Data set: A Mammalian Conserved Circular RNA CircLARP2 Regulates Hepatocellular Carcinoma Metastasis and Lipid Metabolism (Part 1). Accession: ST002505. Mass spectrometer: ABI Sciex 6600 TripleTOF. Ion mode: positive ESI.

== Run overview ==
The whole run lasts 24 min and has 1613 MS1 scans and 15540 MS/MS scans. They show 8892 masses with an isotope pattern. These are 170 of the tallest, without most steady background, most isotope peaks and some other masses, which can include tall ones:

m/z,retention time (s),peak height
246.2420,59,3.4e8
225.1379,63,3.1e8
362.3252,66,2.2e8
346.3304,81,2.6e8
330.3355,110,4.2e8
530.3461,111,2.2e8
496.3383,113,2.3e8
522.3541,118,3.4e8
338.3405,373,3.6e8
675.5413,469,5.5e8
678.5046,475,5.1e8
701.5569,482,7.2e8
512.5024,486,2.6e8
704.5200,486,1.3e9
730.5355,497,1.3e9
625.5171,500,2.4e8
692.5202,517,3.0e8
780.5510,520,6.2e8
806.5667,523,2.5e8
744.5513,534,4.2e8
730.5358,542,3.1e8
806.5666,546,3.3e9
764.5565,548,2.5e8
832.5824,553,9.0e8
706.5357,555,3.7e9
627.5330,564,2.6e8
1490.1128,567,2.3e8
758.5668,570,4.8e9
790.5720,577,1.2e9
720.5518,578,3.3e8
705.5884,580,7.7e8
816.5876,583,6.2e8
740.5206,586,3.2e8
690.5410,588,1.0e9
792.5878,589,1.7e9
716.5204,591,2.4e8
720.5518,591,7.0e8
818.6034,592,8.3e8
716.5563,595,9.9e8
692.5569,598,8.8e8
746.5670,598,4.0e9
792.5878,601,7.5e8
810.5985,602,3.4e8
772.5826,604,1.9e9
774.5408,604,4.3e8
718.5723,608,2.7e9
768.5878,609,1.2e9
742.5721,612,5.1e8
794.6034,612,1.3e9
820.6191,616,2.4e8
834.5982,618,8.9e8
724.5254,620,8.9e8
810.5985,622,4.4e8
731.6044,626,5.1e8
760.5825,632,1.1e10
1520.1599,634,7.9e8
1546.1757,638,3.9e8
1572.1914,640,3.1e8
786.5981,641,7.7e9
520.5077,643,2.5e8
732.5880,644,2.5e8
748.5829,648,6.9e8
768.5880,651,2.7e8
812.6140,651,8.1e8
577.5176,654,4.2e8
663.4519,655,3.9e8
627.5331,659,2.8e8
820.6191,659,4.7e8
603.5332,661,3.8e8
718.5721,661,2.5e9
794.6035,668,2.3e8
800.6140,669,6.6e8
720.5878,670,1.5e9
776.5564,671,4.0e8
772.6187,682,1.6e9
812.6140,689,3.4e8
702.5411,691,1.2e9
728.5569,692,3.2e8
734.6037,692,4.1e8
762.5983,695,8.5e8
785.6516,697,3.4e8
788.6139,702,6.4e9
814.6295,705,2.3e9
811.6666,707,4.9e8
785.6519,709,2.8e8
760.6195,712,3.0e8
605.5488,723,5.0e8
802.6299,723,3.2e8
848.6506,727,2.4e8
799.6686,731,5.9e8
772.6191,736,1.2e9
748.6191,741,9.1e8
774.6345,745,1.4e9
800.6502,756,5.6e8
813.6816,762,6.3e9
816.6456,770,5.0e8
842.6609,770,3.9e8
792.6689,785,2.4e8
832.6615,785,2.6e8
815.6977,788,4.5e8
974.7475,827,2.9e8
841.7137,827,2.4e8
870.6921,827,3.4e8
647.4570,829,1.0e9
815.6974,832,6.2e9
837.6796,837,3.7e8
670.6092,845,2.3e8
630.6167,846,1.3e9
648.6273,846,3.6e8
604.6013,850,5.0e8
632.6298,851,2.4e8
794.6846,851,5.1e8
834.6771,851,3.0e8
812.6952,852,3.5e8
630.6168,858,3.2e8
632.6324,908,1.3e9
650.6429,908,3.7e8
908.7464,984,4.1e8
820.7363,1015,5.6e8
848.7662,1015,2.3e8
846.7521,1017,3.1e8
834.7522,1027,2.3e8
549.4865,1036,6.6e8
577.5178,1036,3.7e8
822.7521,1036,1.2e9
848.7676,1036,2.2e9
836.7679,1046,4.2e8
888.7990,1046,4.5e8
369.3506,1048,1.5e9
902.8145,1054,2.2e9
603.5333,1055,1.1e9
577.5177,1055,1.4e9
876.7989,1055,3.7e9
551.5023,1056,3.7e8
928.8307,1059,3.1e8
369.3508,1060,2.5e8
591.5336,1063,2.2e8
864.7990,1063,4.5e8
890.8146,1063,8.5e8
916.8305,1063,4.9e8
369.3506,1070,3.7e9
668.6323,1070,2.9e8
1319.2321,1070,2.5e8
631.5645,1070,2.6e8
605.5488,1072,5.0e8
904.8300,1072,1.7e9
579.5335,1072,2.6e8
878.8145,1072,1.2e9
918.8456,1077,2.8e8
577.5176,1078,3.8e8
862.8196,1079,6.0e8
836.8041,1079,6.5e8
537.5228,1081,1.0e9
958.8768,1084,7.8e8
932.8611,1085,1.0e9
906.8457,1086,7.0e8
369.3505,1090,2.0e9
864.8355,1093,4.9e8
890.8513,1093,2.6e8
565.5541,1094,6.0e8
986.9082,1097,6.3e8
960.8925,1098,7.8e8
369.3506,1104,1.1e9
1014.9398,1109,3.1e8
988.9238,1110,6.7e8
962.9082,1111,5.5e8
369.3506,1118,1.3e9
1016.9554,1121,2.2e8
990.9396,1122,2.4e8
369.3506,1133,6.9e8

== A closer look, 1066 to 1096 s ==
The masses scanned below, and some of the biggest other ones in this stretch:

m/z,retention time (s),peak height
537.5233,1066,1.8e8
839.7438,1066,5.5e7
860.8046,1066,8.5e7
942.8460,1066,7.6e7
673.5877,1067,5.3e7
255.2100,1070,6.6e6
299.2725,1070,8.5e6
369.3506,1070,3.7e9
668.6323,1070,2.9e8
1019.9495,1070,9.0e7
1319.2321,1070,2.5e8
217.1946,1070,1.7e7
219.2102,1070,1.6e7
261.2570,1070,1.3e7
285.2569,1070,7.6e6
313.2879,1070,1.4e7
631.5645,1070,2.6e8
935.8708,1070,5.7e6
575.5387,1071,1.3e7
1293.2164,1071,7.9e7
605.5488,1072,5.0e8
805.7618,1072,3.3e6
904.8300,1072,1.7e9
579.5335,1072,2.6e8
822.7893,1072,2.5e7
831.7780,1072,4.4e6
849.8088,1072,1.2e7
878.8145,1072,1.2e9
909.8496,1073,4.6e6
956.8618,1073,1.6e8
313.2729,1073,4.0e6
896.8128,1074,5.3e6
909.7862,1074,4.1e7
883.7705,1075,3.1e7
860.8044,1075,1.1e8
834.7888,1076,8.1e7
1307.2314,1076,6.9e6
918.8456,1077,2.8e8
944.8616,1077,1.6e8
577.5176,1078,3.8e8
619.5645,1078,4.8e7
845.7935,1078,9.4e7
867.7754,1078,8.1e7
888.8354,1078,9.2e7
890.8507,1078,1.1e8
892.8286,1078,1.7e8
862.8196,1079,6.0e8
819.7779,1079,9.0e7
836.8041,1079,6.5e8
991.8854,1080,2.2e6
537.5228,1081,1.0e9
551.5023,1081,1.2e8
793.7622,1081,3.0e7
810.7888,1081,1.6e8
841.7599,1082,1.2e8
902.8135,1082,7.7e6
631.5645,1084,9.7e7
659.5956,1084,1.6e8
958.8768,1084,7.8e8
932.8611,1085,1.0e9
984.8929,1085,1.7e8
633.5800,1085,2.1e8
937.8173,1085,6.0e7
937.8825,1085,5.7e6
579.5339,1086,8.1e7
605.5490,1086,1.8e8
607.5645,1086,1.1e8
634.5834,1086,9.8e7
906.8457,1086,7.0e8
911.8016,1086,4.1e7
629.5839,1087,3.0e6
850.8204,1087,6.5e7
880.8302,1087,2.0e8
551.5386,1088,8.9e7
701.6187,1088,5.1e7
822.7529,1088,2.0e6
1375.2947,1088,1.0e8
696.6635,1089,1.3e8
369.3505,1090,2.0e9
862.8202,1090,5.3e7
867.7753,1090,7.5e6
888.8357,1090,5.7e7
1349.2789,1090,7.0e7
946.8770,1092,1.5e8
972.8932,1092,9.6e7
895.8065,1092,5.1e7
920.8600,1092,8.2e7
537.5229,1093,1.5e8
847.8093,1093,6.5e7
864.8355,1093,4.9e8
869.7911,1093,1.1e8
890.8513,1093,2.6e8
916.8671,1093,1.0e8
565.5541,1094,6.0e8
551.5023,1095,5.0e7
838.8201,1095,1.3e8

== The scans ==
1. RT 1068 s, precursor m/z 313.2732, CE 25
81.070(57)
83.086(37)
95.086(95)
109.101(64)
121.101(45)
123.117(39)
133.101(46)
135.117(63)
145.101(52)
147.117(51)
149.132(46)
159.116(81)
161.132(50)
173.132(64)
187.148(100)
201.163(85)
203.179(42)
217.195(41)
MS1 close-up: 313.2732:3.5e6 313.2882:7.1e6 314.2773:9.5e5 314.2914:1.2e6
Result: Ion formula probably C19H37O3+. Possibly formed in the source. (p = 0.82) The spectrum may be mixed.
Peak formulas, by exact mass:
- 217.195: C16H25+
- 161.132: C12H17+
- 159.116: C12H15+
- 149.132: C11H17+
- 147.117: C11H15+
- 145.101: C11H13+
- 135.117: C10H15+
- 133.101: C10H13+
- 123.117: C9H15+
- 121.101: C9H13+
- 109.101: C8H13+
- 95.086: C7H11+
- 83.086: C6H11+
- 81.070: C6H9+

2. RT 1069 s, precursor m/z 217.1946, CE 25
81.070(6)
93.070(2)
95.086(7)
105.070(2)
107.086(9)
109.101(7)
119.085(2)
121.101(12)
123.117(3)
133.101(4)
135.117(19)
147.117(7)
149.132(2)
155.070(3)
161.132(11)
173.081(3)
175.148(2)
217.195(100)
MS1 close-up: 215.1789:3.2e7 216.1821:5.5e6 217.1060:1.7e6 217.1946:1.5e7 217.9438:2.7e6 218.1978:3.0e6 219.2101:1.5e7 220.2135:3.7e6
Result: Ion formula C16H25+; adduct and structure open. (p = 1.00).
Peak formulas, by exact mass:
- 217.195: C16H25+ precursor
- 175.148: C13H19+ (C3H6 lost)
- 161.132: C12H17+ (C4H8 lost)
- 149.132: C11H17+ (C5H8 lost)
- 147.117: C11H15+ (C5H10 lost)
- 135.117: C10H15+ (C6H10 lost)
- 133.101: C10H13+ (C6H12 lost)
- 123.117: C9H15+ (C7H10 lost)
- 121.101: C9H13+ (C7H12 lost)
- 119.085: C9H11+ (C7H14 lost)
- 109.101: C8H13+
- 107.086: C8H11+
- 105.070: C8H9+
- 95.086: C7H11+
- 93.070: C7H9+
- 81.070: C6H9+

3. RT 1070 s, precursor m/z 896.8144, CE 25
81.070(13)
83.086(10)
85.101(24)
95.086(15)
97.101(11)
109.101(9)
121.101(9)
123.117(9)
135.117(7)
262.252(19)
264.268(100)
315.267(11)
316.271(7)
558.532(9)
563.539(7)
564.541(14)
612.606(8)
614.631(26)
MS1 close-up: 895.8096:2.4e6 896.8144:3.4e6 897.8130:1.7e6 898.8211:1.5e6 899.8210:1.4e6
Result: Low-mass fragments fit 135.117 C10H15+, 123.117 C9H15+, 121.101 C9H13+, 109.101 C8H13+, 97.101 C7H13+, 95.086 C7H11+, 85.101 C6H13+, 83.086 C6H11+, 81.070 C6H9+.

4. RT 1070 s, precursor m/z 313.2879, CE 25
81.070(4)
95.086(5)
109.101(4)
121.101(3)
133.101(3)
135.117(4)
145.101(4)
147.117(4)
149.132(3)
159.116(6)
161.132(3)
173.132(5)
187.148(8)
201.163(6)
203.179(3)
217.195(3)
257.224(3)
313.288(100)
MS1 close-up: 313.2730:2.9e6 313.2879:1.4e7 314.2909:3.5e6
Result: Ion formula C23H37+; adduct and structure open. (p = 0.90).
Peak formulas, by exact mass:
- 313.288: C23H37+ precursor
- 217.195: C16H25+ (C7H12 lost)
- 203.179: C15H23+
- 201.163: C15H21+
- 187.148: C14H19+
- 173.132: C13H17+
- 161.132: C12H17+
- 159.116: C12H15+
- 149.132: C11H17+
- 147.117: C11H15+
- 145.101: C11H13+
- 135.117: C10H15+
- 133.101: C10H13+
- 121.101: C9H13+
- 109.101: C8H13+
- 95.086: C7H11+
- 81.070: C6H9+

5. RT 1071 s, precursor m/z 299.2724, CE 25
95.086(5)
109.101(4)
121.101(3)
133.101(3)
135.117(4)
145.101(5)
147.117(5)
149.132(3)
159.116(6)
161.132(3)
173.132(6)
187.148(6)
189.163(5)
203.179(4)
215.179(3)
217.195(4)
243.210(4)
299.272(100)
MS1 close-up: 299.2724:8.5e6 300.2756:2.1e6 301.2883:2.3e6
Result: Ion formula C22H35+; adduct and structure open. (p = 0.98).
Peak formulas, by exact mass:
- 299.272: C22H35+ precursor
- 243.210: C18H27+ (C4H8 lost)
- 217.195: C16H25+ (C6H10 lost)
- 215.179: C16H23+ (C6H12 lost)
- 203.179: C15H23+ (C7H12 lost)
- 189.163: C14H21+
- 187.148: C14H19+
- 173.132: C13H17+
- 161.132: C12H17+
- 159.116: C12H15+
- 149.132: C11H17+
- 147.117: C11H15+
- 145.101: C11H13+
- 135.117: C10H15+
- 133.101: C10H13+
- 121.101: C9H13+
- 109.101: C8H13+
- 95.086: C7H11+

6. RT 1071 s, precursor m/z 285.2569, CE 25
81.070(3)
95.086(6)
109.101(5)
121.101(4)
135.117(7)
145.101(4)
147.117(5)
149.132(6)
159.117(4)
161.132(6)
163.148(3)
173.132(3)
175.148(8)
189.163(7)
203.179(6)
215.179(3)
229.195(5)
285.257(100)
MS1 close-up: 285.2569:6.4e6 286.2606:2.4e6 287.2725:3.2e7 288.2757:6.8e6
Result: Ion formula C21H33+; adduct and structure open. (p = 1.00).
Peak formulas, by exact mass:
- 285.257: C21H33+ precursor
- 229.195: C17H25+ (C4H8 lost)
- 215.179: C16H23+ (C5H10 lost)
- 203.179: C15H23+ (C6H10 lost)
- 189.163: C14H21+ (C7H12 lost)
- 175.148: C13H19+
- 173.132: C13H17+
- 163.148: C12H19+
- 161.132: C12H17+
- 159.117: C12H15+
- 149.132: C11H17+
- 147.117: C11H15+
- 145.101: C11H13+
- 135.117: C10H15+
- 121.101: C9H13+
- 109.101: C8H13+
- 95.086: C7H11+
- 81.070: C6H9+

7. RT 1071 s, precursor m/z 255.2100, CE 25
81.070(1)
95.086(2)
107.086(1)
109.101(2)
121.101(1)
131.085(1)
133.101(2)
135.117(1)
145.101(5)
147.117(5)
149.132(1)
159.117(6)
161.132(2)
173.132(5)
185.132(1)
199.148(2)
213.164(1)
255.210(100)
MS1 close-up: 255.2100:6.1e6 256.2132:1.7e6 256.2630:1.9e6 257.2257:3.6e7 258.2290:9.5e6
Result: Ion formula C19H27+; adduct and structure open. (p = 1.00). Class: Steroids and steroid derivatives.
Peak formulas, by exact mass:
- 255.210: C19H27+ precursor
- 213.164: C16H21+ (C3H6 lost)
- 199.148: C15H19+ (C4H8 lost)
- 185.132: C14H17+ (C5H10 lost)
- 173.132: C13H17+ (C6H10 lost)
- 161.132: C12H17+ (C7H10 lost)
- 159.117: C12H15+ (C7H12 lost)
- 149.132: C11H17+
- 147.117: C11H15+
- 145.101: C11H13+
- 135.117: C10H15+
- 133.101: C10H13+
- 131.085: C10H11+
- 121.101: C9H13+
- 109.101: C8H13+
- 107.086: C8H11+
- 95.086: C7H11+
- 81.070: C6H9+

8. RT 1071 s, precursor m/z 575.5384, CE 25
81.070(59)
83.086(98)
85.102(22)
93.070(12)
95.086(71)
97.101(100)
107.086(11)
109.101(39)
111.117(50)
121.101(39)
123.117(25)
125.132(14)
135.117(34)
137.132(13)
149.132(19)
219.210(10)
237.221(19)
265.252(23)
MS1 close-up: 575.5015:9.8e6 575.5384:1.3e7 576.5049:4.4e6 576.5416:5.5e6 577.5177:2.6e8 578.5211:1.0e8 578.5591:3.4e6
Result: Ion formula probably C38H71O3+. (p = 0.52).
Peak formulas, by exact mass:
- 265.252: C18H33O+
- 237.221: C16H29O+
- 219.210: C16H27+
- 149.132: C11H17+
- 137.132: C10H17+
- 135.117: C10H15+
- 125.132: C9H17+
- 123.117: C9H15+
- 121.101: C9H13+
- 111.117: C8H15+
- 109.101: C8H13+
- 107.086: C8H11+
- 97.101: C7H13+
- 95.086: C7H11+
- 93.070: C7H9+
- 85.102: C6H13+
- 83.086: C6H11+
- 81.070: C6H9+

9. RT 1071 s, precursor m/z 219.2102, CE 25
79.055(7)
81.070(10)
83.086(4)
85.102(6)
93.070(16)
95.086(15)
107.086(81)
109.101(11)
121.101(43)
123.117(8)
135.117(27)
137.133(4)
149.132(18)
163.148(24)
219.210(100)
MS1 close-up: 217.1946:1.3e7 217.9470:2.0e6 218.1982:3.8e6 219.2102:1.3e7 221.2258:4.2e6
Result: Ion formula C16H27+; adduct and structure open. (p = 1.00).
Peak formulas, by exact mass:
- 219.210: C16H27+ precursor
- 163.148: C12H19+ (C4H8 lost)
- 149.132: C11H17+ (C5H10 lost)
- 137.133: C10H17+ (C6H10 lost)
- 135.117: C10H15+ (C6H12 lost)
- 123.117: C9H15+ (C7H12 lost)
- 121.101: C9H13+ (C7H14 lost)
- 109.101: C8H13+
- 107.086: C8H11+
- 95.086: C7H11+
- 93.070: C7H9+
- 85.102: C6H13+
- 83.086: C6H11+
- 81.070: C6H9+
- 79.055: C6H7+

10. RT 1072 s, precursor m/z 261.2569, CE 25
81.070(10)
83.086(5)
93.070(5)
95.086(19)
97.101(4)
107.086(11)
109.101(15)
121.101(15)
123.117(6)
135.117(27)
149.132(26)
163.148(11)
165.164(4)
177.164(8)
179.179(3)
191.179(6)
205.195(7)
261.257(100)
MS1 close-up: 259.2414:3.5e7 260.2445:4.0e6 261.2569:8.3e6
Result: Ion formula C19H33+; adduct and structure open. (p = 1.00). Class: Unsaturated hydrocarbons.
Peak formulas, by exact mass:
- 261.257: C19H33+ precursor
- 205.195: C15H25+ (C4H8 lost)
- 191.179: C14H23+ (C5H10 lost)
- 179.179: C13H23+ (C6H10 lost)
- 177.164: C13H21+ (C6H12 lost)
- 165.164: C12H21+ (C7H12 lost)
- 163.148: C12H19+ (C7H14 lost)
- 149.132: C11H17+
- 135.117: C10H15+
- 123.117: C9H15+
- 121.101: C9H13+
- 109.101: C8H13+
- 107.086: C8H11+
- 97.101: C7H13+
- 95.086: C7H11+
- 93.070: C7H9+
- 83.086: C6H11+
- 81.070: C6H9+

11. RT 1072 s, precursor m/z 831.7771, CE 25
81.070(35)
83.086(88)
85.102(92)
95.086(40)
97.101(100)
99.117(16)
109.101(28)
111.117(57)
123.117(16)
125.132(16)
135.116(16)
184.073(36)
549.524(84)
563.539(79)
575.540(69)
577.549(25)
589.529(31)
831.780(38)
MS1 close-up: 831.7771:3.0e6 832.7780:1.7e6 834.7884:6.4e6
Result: Best formula C54H102O5 as [M+H]+; not identified further.
Peak formulas, by exact mass:
- 831.780: C54H103O5+ precursor
- 575.540: C38H71O3+
- 563.539: C37H71O3+
- 549.524: C36H69O3+
- 135.116: C10H15+
- 125.132: C9H17+
- 123.117: C9H15+
- 111.117: C8H15+
- 109.101: C8H13+
- 99.117: C7H15+
- 97.101: C7H13+
- 95.086: C7H11+
- 85.102: C6H13+
- 83.086: C6H11+
- 81.070: C6H9+

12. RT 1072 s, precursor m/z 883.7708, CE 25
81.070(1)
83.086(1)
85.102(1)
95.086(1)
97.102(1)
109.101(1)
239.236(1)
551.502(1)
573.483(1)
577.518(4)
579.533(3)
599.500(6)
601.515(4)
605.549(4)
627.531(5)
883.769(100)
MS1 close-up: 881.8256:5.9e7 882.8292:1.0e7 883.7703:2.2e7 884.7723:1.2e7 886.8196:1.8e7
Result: Likely formula C55H104O6 ([M+Na]+, ion C55H104NaO6+). (p = 0.95). Class: Glycerolipids.
Peak formulas, by exact mass:
- 883.769: C55H104NaO6+ precursor
- 627.531: C39H72NaO4+
- 601.515: C37H70NaO4+
- 599.500: C37H68NaO4+
- 239.236: C16H31O+
- 109.101: C8H13+
- 97.102: C7H13+
- 95.086: C7H11+
- 85.102: C6H13+
- 83.086: C6H11+
- 81.070: C6H9+

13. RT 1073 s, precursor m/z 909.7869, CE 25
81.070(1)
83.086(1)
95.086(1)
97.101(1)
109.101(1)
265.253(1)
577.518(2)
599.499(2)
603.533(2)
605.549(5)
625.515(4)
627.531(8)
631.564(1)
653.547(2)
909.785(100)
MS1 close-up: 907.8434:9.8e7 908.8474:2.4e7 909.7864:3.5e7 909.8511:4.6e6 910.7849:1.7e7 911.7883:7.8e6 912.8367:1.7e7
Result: Likely formula C57H106O6 ([M+Na]+, ion C57H106NaO6+). (p = 0.91). Class: Glycerolipids.
Peak formulas, by exact mass:
- 909.785: C57H106NaO6+ precursor
- 653.547: C41H74NaO4+
- 627.531: C39H72NaO4+
- 625.515: C39H70NaO4+
- 265.253: C18H33O+
- 109.101: C8H13+
- 97.101: C7H13+
- 95.086: C7H11+
- 83.086: C6H11+
- 81.070: C6H9+

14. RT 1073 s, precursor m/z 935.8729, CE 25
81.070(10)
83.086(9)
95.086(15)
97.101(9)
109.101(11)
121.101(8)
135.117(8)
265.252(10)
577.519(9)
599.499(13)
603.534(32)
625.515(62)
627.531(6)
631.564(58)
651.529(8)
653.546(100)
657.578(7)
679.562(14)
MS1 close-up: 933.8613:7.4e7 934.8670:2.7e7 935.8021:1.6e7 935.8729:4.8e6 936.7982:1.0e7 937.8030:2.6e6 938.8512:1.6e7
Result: Ion formula C58H115N2O6+; adduct and structure open. Another ion of the same compound would help confirm this. (p = 0.95).
Peak formulas, by exact mass:
- 657.578: C38H77N2O6+
- 653.546: C38H73N2O6+
- 627.531: C36H71N2O6+
- 625.515: C36H69N2O6+
- 599.499: C34H67N2O6+
- 577.519: C37H69O4+
- 265.252: C18H33O+
- 135.117: C10H15+
- 121.101: C9H13+
- 109.101: C8H13+
- 97.101: C7H13+
- 95.086: C7H11+
- 83.086: C6H11+
- 81.070: C6H9+

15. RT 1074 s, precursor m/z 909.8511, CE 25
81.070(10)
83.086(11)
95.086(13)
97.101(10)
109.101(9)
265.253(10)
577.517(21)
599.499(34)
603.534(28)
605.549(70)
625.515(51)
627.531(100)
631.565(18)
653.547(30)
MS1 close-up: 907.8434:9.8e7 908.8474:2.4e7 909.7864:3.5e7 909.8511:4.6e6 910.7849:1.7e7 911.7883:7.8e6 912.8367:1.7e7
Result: Low-mass fragments fit 109.101 C8H13+, 97.101 C7H13+, 95.086 C7H11+, 83.086 C6H11+, 81.070 C6H9+. The spectrum may be mixed.

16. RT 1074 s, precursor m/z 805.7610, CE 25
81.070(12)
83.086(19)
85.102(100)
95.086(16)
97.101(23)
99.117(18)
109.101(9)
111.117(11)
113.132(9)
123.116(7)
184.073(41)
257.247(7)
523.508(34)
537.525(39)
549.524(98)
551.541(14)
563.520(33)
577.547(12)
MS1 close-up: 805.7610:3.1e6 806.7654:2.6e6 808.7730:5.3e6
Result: Low-mass fragments fit 123.116 C9H15+, 113.132 C8H17+, 111.117 C8H15+, 109.101 C8H13+, 99.117 C7H15+, 97.101 C7H13+, 95.086 C7H11+, 85.102 C6H13+, 83.086 C6H11+, 81.070 C6H9+.

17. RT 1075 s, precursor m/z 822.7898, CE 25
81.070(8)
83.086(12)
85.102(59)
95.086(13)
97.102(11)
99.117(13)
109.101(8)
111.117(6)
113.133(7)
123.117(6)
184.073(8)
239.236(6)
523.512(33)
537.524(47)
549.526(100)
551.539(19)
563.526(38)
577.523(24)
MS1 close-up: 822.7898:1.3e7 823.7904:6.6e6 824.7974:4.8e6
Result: Ion formula C52H104NO5+; adduct and structure open. (p = 0.97). Class: Glycerolipids.
Peak formulas, by exact mass:
- 551.539: C36H71O3+
- 549.526: C36H69O3+
- 537.524: C35H69O3+
- 123.117: C9H15+
- 113.133: C8H17+
- 111.117: C8H15+
- 109.101: C8H13+
- 99.117: C7H15+
- 97.102: C7H13+
- 95.086: C7H11+
- 85.102: C6H13+
- 83.086: C6H11+
- 81.070: C6H9+

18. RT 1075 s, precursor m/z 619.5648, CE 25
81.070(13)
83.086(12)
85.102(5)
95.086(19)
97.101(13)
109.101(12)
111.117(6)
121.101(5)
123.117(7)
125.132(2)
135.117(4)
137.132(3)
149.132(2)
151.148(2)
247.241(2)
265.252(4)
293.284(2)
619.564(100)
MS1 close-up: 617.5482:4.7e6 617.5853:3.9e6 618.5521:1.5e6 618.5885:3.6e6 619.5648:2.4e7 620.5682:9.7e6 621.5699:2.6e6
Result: Ion formula C40H75O4+; adduct and structure open. (p = 0.92). Class: Glycerolipids.
Peak formulas, by exact mass:
- 619.564: C40H75O4+ precursor
- 293.284: C20H37O+
- 265.252: C18H33O+
- 247.241: C18H31+
- 151.148: C11H19+
- 149.132: C11H17+
- 137.132: C10H17+
- 135.117: C10H15+
- 125.132: C9H17+
- 123.117: C9H15+
- 121.101: C9H13+
- 111.117: C8H15+
- 109.101: C8H13+
- 97.101: C7H13+
- 95.086: C7H11+
- 85.102: C6H13+
- 83.086: C6H11+
- 81.070: C6H9+

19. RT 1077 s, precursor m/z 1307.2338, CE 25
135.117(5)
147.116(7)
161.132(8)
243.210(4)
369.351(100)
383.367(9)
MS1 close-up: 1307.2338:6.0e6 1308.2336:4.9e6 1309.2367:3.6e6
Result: Low-mass fragments fit 161.132 C12H17+, 147.116 C11H15+.

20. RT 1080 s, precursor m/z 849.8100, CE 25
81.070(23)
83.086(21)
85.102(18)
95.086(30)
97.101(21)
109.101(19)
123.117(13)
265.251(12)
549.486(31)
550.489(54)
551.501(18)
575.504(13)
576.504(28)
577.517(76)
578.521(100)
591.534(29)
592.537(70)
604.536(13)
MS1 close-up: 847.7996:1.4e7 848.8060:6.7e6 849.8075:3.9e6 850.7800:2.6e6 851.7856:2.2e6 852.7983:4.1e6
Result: Ion formula probably C54H106NO5+. What was isolated is the M+1 isotope of that ion.

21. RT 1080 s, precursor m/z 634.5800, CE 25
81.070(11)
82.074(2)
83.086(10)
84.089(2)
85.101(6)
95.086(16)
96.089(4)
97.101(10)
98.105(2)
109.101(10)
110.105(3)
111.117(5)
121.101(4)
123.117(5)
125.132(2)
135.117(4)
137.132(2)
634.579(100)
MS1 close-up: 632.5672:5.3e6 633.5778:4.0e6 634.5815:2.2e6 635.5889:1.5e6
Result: Low-mass fragments fit 137.132 C10H17+, 135.117 C10H15+, 125.132 C9H17+, 123.117 C9H15+, 121.101 C9H13+, 111.117 C8H15+, 109.101 C8H13+, 97.101 C7H13+, 95.086 C7H11+, 85.101 C6H13+, 83.086 C6H11+, 81.070 C6H9+.

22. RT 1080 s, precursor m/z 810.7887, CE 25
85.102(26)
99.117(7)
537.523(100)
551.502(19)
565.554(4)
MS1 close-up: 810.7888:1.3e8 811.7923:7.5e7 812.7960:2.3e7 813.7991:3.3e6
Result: C51H100O5, seen as [M+NH4]+: TG O-48:0. Class: ether triacylglycerol.
Peak formulas, by exact mass:
- 565.554: C37H73O3+
- 537.523: C35H69O3+
- 99.117: C7H15+
- 85.102: C6H13+

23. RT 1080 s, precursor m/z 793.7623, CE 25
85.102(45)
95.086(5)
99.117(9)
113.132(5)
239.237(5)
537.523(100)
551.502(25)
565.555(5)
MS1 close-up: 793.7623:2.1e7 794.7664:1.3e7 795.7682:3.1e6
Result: Comes out with scan 22, and together they fit one molecule, C51H100O5, as [M+NH4]+ there and [M+H]+ here. That would make the ion C51H101O5+.
Peak formulas, by exact mass:
- 565.555: C37H73O3+
- 551.502: C35H67O4+
- 537.523: C35H69O3+
- 239.237: C16H31O+
- 113.132: C8H17+
- 99.117: C7H15+
- 95.086: C7H11+
- 85.102: C6H13+

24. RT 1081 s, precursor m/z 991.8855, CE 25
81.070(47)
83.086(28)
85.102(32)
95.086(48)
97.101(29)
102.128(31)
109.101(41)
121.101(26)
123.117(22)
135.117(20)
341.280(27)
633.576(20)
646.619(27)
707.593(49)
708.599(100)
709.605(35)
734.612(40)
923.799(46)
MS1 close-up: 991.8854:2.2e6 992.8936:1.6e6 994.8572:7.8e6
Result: Low-mass fragments fit 135.117 C10H15+, 123.117 C9H15+, 121.101 C9H13+, 109.101 C8H13+, 102.128 C6H16N+, 97.101 C7H13+, 95.086 C7H11+, 85.102 C6H13+, 83.086 C6H11+, 81.070 C6H9+.

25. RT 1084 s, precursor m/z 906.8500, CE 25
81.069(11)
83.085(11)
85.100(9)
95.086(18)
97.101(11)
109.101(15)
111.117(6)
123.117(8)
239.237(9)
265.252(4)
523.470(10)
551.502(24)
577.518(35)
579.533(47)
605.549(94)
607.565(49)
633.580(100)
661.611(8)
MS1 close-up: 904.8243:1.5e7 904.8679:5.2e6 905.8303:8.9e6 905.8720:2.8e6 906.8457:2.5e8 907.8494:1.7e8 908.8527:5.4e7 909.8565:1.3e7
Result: Level 3: TG 54:1 | C57H108O6 | [M+NH4]+. Sum composition; the individual chains are not resolved.
Peak formulas, by exact mass:
- 633.580: C41H77O4+
- 607.565: C39H75O4+
- 605.549: C39H73O4+
- 579.533: C37H71O4+
- 577.518: C37H69O4+
- 551.502: C35H67O4+
- 265.252: C18H33O+
- 239.237: C16H31O+
- 123.117: C9H15+
- 111.117: C8H15+
- 109.101: C8H13+
- 97.101: C7H13+
- 95.086: C7H11+
- 85.100: C6H13+
- 83.085: C6H11+
- 81.069: C6H9+

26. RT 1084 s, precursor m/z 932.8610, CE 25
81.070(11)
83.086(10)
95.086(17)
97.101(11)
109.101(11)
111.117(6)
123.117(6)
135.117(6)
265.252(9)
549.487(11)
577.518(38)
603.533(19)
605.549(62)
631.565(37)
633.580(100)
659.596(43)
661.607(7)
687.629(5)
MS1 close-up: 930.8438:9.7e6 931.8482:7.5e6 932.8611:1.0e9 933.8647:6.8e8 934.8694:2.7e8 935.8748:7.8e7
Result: triacylglycerol; TG 56:2; C59H110O6; [M+NH4]+.
Peak formulas, by exact mass:
- 687.629: C45H83O4+
- 659.596: C43H79O4+
- 633.580: C41H77O4+
- 631.565: C41H75O4+
- 605.549: C39H73O4+
- 577.518: C37H69O4+
- 549.487: C35H65O4+
- 265.252: C18H33O+
- 135.117: C10H15+
- 123.117: C9H15+
- 111.117: C8H15+
- 109.101: C8H13+
- 97.101: C7H13+
- 95.086: C7H11+
- 83.086: C6H11+
- 81.070: C6H9+

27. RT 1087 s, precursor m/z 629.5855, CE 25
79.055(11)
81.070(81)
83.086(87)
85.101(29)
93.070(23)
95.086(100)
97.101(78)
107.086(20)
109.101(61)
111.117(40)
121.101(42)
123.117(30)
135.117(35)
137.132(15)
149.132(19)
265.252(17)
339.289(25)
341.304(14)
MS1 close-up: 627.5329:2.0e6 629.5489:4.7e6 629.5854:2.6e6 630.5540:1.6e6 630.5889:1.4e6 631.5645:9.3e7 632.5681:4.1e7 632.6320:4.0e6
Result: Ion formula probably C42H77O3+. The spectrum may be mixed.
Peak formulas, by exact mass:
- 341.304: C21H41O3+
- 339.289: C21H39O3+
- 265.252: C18H33O+
- 149.132: C11H17+
- 137.132: C10H17+
- 135.117: C10H15+
- 123.117: C9H15+
- 121.101: C9H13+
- 111.117: C8H15+
- 109.101: C8H13+
- 107.086: C8H11+
- 97.101: C7H13+
- 95.086: C7H11+
- 93.070: C7H9+
- 85.101: C6H13+
- 83.086: C6H11+
- 81.070: C6H9+
- 79.055: C6H7+

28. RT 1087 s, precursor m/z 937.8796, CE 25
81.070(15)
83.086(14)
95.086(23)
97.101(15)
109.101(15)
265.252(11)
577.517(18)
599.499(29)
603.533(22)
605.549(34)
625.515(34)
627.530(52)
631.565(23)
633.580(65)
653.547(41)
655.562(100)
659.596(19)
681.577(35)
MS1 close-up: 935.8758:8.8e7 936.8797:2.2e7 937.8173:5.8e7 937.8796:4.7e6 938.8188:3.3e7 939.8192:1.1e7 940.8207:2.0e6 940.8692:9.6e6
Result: Low-mass fragments fit 109.101 C8H13+, 97.101 C7H13+, 95.086 C7H11+, 83.086 C6H11+, 81.070 C6H9+. The spectrum may be mixed.

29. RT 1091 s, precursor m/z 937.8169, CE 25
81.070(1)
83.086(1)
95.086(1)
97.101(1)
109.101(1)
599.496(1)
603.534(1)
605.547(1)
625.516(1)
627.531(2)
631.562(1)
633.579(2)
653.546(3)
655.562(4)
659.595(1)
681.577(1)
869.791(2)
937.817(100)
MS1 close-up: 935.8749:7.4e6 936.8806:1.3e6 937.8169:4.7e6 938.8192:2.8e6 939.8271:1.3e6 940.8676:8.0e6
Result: Comes out with scan 26, and the two masses fit one molecule, C59H110O6, as [M+NH4]+ there and [M+Na]+ here. So this ion is probably C59H110NaO6+.
Peak formulas, by exact mass:
- 937.817: C59H110NaO6+ precursor
- 869.791: C55H106NaO5+ (C4H4O lost)
- 681.577: C43H78NaO4+
- 659.595: C41H80NaO4+
- 655.562: C41H76NaO4+
- 653.546: C41H74NaO4+
- 633.579: C39H78NaO4+
- 627.531: C39H72NaO4+
- 625.516: C39H70NaO4+
- 605.547: C37H74NaO4+
- 109.101: C8H13+
- 97.101: C7H13+
- 95.086: C7H11+
- 83.086: C6H11+
- 81.070: C6H9+

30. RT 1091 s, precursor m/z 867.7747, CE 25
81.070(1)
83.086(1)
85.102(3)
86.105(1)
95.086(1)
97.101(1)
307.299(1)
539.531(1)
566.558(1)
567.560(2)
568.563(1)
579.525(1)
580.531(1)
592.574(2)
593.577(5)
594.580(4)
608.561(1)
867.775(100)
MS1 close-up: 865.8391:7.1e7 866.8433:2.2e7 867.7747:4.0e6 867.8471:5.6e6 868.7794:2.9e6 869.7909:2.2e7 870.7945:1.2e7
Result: Ion formula probably C55H104NaO5+. A better scan would help confirm this. The spectrum may be mixed.

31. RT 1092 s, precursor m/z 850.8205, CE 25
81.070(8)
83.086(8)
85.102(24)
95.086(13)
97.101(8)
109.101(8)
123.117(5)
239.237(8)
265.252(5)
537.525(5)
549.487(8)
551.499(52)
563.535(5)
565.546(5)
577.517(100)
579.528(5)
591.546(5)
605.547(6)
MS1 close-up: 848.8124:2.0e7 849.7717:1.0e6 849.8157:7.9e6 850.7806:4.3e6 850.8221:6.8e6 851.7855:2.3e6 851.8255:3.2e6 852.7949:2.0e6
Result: Ion formula probably C54H108NO5+. Some main peaks are unassigned, so the spectrum may be mixed.

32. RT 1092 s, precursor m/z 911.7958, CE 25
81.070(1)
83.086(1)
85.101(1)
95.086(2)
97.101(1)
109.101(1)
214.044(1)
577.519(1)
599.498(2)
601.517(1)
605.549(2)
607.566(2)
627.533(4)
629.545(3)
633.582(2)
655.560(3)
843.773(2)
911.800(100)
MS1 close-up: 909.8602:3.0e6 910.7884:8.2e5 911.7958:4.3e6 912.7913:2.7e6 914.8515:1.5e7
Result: Comes out with scan 25, and together they fit one molecule, C57H108O6, as [M+NH4]+ there and [M+Na]+ here. From this scan alone: Low-mass fragments fit 109.101 C8H13+, 97.101 C7H13+, 95.086 C7H11+, 85.101 C6H13+, 83.086 C6H11+, 81.070 C6H9+.

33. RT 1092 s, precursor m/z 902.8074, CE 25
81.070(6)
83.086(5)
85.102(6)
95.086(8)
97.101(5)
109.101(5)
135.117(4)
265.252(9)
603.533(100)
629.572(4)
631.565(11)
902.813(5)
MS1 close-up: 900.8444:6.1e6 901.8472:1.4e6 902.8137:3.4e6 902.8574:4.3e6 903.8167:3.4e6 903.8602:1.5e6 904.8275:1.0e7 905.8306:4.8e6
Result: Low-mass fragments fit 109.101 C8H13+, 97.101 C7H13+, 95.086 C7H11+, 85.102 C6H13+, 83.086 C6H11+, 81.070 C6H9+. The spectrum may be mixed.

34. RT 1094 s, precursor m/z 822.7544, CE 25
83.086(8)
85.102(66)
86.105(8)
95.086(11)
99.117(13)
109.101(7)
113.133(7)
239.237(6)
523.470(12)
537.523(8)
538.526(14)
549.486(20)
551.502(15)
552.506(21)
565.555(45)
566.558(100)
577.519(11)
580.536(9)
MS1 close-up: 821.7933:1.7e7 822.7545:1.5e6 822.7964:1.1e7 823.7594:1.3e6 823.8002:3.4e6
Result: Low-mass fragments fit 113.133 C8H17+, 109.101 C8H13+, 99.117 C7H15+, 95.086 C7H11+, 85.102 C6H13+, 83.086 C6H11+. The spectrum may be mixed.

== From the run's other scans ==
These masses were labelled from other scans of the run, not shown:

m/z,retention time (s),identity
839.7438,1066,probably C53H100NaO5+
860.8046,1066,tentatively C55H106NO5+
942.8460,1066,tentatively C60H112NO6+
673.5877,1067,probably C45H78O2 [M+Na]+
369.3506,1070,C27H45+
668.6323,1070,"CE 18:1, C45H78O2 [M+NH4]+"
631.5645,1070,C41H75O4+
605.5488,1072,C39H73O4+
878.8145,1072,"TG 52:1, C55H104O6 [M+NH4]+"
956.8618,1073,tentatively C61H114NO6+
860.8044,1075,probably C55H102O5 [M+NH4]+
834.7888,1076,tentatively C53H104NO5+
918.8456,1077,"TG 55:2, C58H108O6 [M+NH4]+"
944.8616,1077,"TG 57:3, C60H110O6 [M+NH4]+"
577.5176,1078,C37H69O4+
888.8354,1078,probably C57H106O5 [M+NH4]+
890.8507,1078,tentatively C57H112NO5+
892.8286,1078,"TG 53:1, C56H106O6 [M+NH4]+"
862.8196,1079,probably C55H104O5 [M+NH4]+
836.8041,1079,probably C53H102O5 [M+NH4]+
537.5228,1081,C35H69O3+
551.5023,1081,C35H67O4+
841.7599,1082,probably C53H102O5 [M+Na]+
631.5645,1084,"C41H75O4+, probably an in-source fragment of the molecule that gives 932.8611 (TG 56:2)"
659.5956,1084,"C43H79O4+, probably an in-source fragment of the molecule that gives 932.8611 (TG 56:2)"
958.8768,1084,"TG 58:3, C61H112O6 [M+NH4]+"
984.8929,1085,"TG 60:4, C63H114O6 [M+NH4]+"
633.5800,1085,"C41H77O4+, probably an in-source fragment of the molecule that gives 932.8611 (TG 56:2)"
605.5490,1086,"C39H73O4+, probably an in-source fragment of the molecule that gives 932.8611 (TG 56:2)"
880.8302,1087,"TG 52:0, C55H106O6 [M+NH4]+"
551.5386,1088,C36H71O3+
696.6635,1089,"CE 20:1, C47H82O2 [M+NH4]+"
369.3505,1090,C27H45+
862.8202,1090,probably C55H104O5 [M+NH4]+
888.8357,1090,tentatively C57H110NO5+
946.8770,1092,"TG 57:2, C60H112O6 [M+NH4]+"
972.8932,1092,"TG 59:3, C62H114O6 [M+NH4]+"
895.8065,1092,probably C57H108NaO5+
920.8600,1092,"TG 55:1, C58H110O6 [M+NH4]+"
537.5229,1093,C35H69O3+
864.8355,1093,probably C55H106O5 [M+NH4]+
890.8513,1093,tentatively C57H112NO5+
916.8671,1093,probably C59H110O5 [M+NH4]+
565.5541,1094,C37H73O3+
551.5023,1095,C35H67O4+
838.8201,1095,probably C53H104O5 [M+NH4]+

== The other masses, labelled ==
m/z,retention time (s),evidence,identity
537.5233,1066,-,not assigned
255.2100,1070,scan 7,C19H27+
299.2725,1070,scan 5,C22H35+
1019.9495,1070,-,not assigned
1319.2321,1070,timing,probably [2M+NH4]+ of the molecule that gives 668.6323 (CE 18:1)
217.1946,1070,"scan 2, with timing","C16H25+, probably an in-source fragment of the molecule that gives 313.2879 (C23H37+)"
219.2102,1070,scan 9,C16H27+
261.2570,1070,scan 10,C19H33+
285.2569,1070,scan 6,C21H33+
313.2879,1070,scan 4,C23H37+
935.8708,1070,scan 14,probably C58H115N2O6+
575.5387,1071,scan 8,tentatively C38H71O3+
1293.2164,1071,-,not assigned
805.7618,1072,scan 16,not assigned
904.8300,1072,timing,probably [M+NH4]+ of the molecule that gives 909.7862 (C57H106O6)
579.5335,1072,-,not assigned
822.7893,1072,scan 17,C52H104NO5+
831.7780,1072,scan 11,probably C54H102O5 [M+H]+
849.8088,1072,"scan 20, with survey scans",probably an isotope peak of 848.8051
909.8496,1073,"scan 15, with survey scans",probably an isotope peak of 904.8300
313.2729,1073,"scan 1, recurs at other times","tentatively C19H37O3+ (the spectrum may be mixed) (perhaps background, or a peak's tail)"
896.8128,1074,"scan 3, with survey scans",probably an isotope peak of 895.8067
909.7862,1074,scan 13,probably C57H106O6 [M+Na]+
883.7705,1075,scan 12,probably C55H104O6 [M+Na]+
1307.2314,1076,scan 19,not assigned
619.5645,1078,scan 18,C40H75O4+
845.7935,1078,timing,probably [M+H]+ of the molecule that gives 862.8196 (C55H104O5)
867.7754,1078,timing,probably [M+Na]+ of the molecule that gives 862.8196 (C55H104O5)
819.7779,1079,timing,probably [M+H]+ of the molecule that gives 836.8041 (C53H102O5)
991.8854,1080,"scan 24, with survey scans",probably an isotope peak of 990.8821
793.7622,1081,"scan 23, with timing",probably [M+H]+ of the molecule that gives 810.7888 (putatively TG O-48:0)
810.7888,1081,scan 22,"putatively TG O-48:0, C51H100O5 [M+NH4]+"
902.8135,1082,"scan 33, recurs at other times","not assigned (perhaps background, or a peak's tail)"
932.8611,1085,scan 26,"TG 56:2, C59H110O6 [M+NH4]+"
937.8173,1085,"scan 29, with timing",probably [M+Na]+ of the molecule that gives 932.8611 (TG 56:2)
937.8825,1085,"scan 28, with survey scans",probably an isotope peak of 932.8611
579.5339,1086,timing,probably an in-source fragment of the molecule that gives 906.8457 (TG 54:1)
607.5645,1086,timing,probably an in-source fragment of the molecule that gives 906.8457 (TG 54:1)
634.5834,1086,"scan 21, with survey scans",probably an isotope peak of 633.5800
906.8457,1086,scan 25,"TG 54:1, C57H108O6 [M+NH4]+"
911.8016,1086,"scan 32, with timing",probably [M+Na]+ of the molecule that gives 906.8457 (TG 54:1)
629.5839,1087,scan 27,tentatively C42H77O3+ (the spectrum may be mixed)
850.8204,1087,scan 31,tentatively C54H108NO5+ (the spectrum may be mixed)
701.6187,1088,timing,probably [M+Na]+ of the molecule that gives 696.6635 (CE 20:1)
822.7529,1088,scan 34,not assigned
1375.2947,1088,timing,probably [2M+NH4]+ of the molecule that gives 696.6635 (CE 20:1)
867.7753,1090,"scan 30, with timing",probably [M+Na]+ of the molecule that gives 862.8202 (C55H104O5)
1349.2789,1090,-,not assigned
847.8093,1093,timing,probably [M+H]+ of the molecule that gives 864.8355 (C55H106O5)
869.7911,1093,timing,probably [M+Na]+ of the molecule that gives 864.8355 (C55H106O5)

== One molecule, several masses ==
- At 1070 s, 2 masses probably come from one molecule, CE 18:1 (C45H78O2): 668.6323 [M+NH4]+ and 1319.2321 [2M+NH4]+.
- At 1074 s, 2 masses probably come from one molecule, C57H106O6: 909.7862 [M+Na]+ and 904.8300 [M+NH4]+.
- At 1079 s, 3 masses probably come from one molecule, C55H104O5: 862.8196 [M+NH4]+, 845.7935 [M+H]+ and 867.7754 [M+Na]+.
- At 1079 s, 2 masses probably come from one molecule, C53H102O5: 836.8041 [M+NH4]+ and 819.7779 [M+H]+.
- At 1081 s, 2 masses probably come from one molecule, putatively TG O-48:0 (C51H100O5): 810.7888 [M+NH4]+ and 793.7622 [M+H]+.
- At 1085 s, 6 masses probably come from one molecule, TG 56:2 (C59H110O6): 932.8611 [M+NH4]+, 937.8173 [M+Na]+, 605.5490 fragment, 631.5645 fragment, 633.5800 fragment and 659.5956 fragment.
- At 1086 s, 4 masses probably come from one molecule, TG 54:1 (C57H108O6): 906.8457 [M+NH4]+, 911.8016 [M+Na]+, 579.5339 fragment and 607.5645 fragment.
- At 1089 s, 3 masses probably come from one molecule, CE 20:1 (C47H82O2): 696.6635 [M+NH4]+, 701.6187 [M+Na]+ and 1375.2947 [2M+NH4]+.
- At 1090 s, 2 masses probably come from one molecule, C55H104O5: 862.8202 [M+NH4]+ and 867.7753 [M+Na]+.
- At 1093 s, 3 masses probably come from one molecule, C55H106O5: 864.8355 [M+NH4]+, 847.8093 [M+H]+ and 869.7911 [M+Na]+.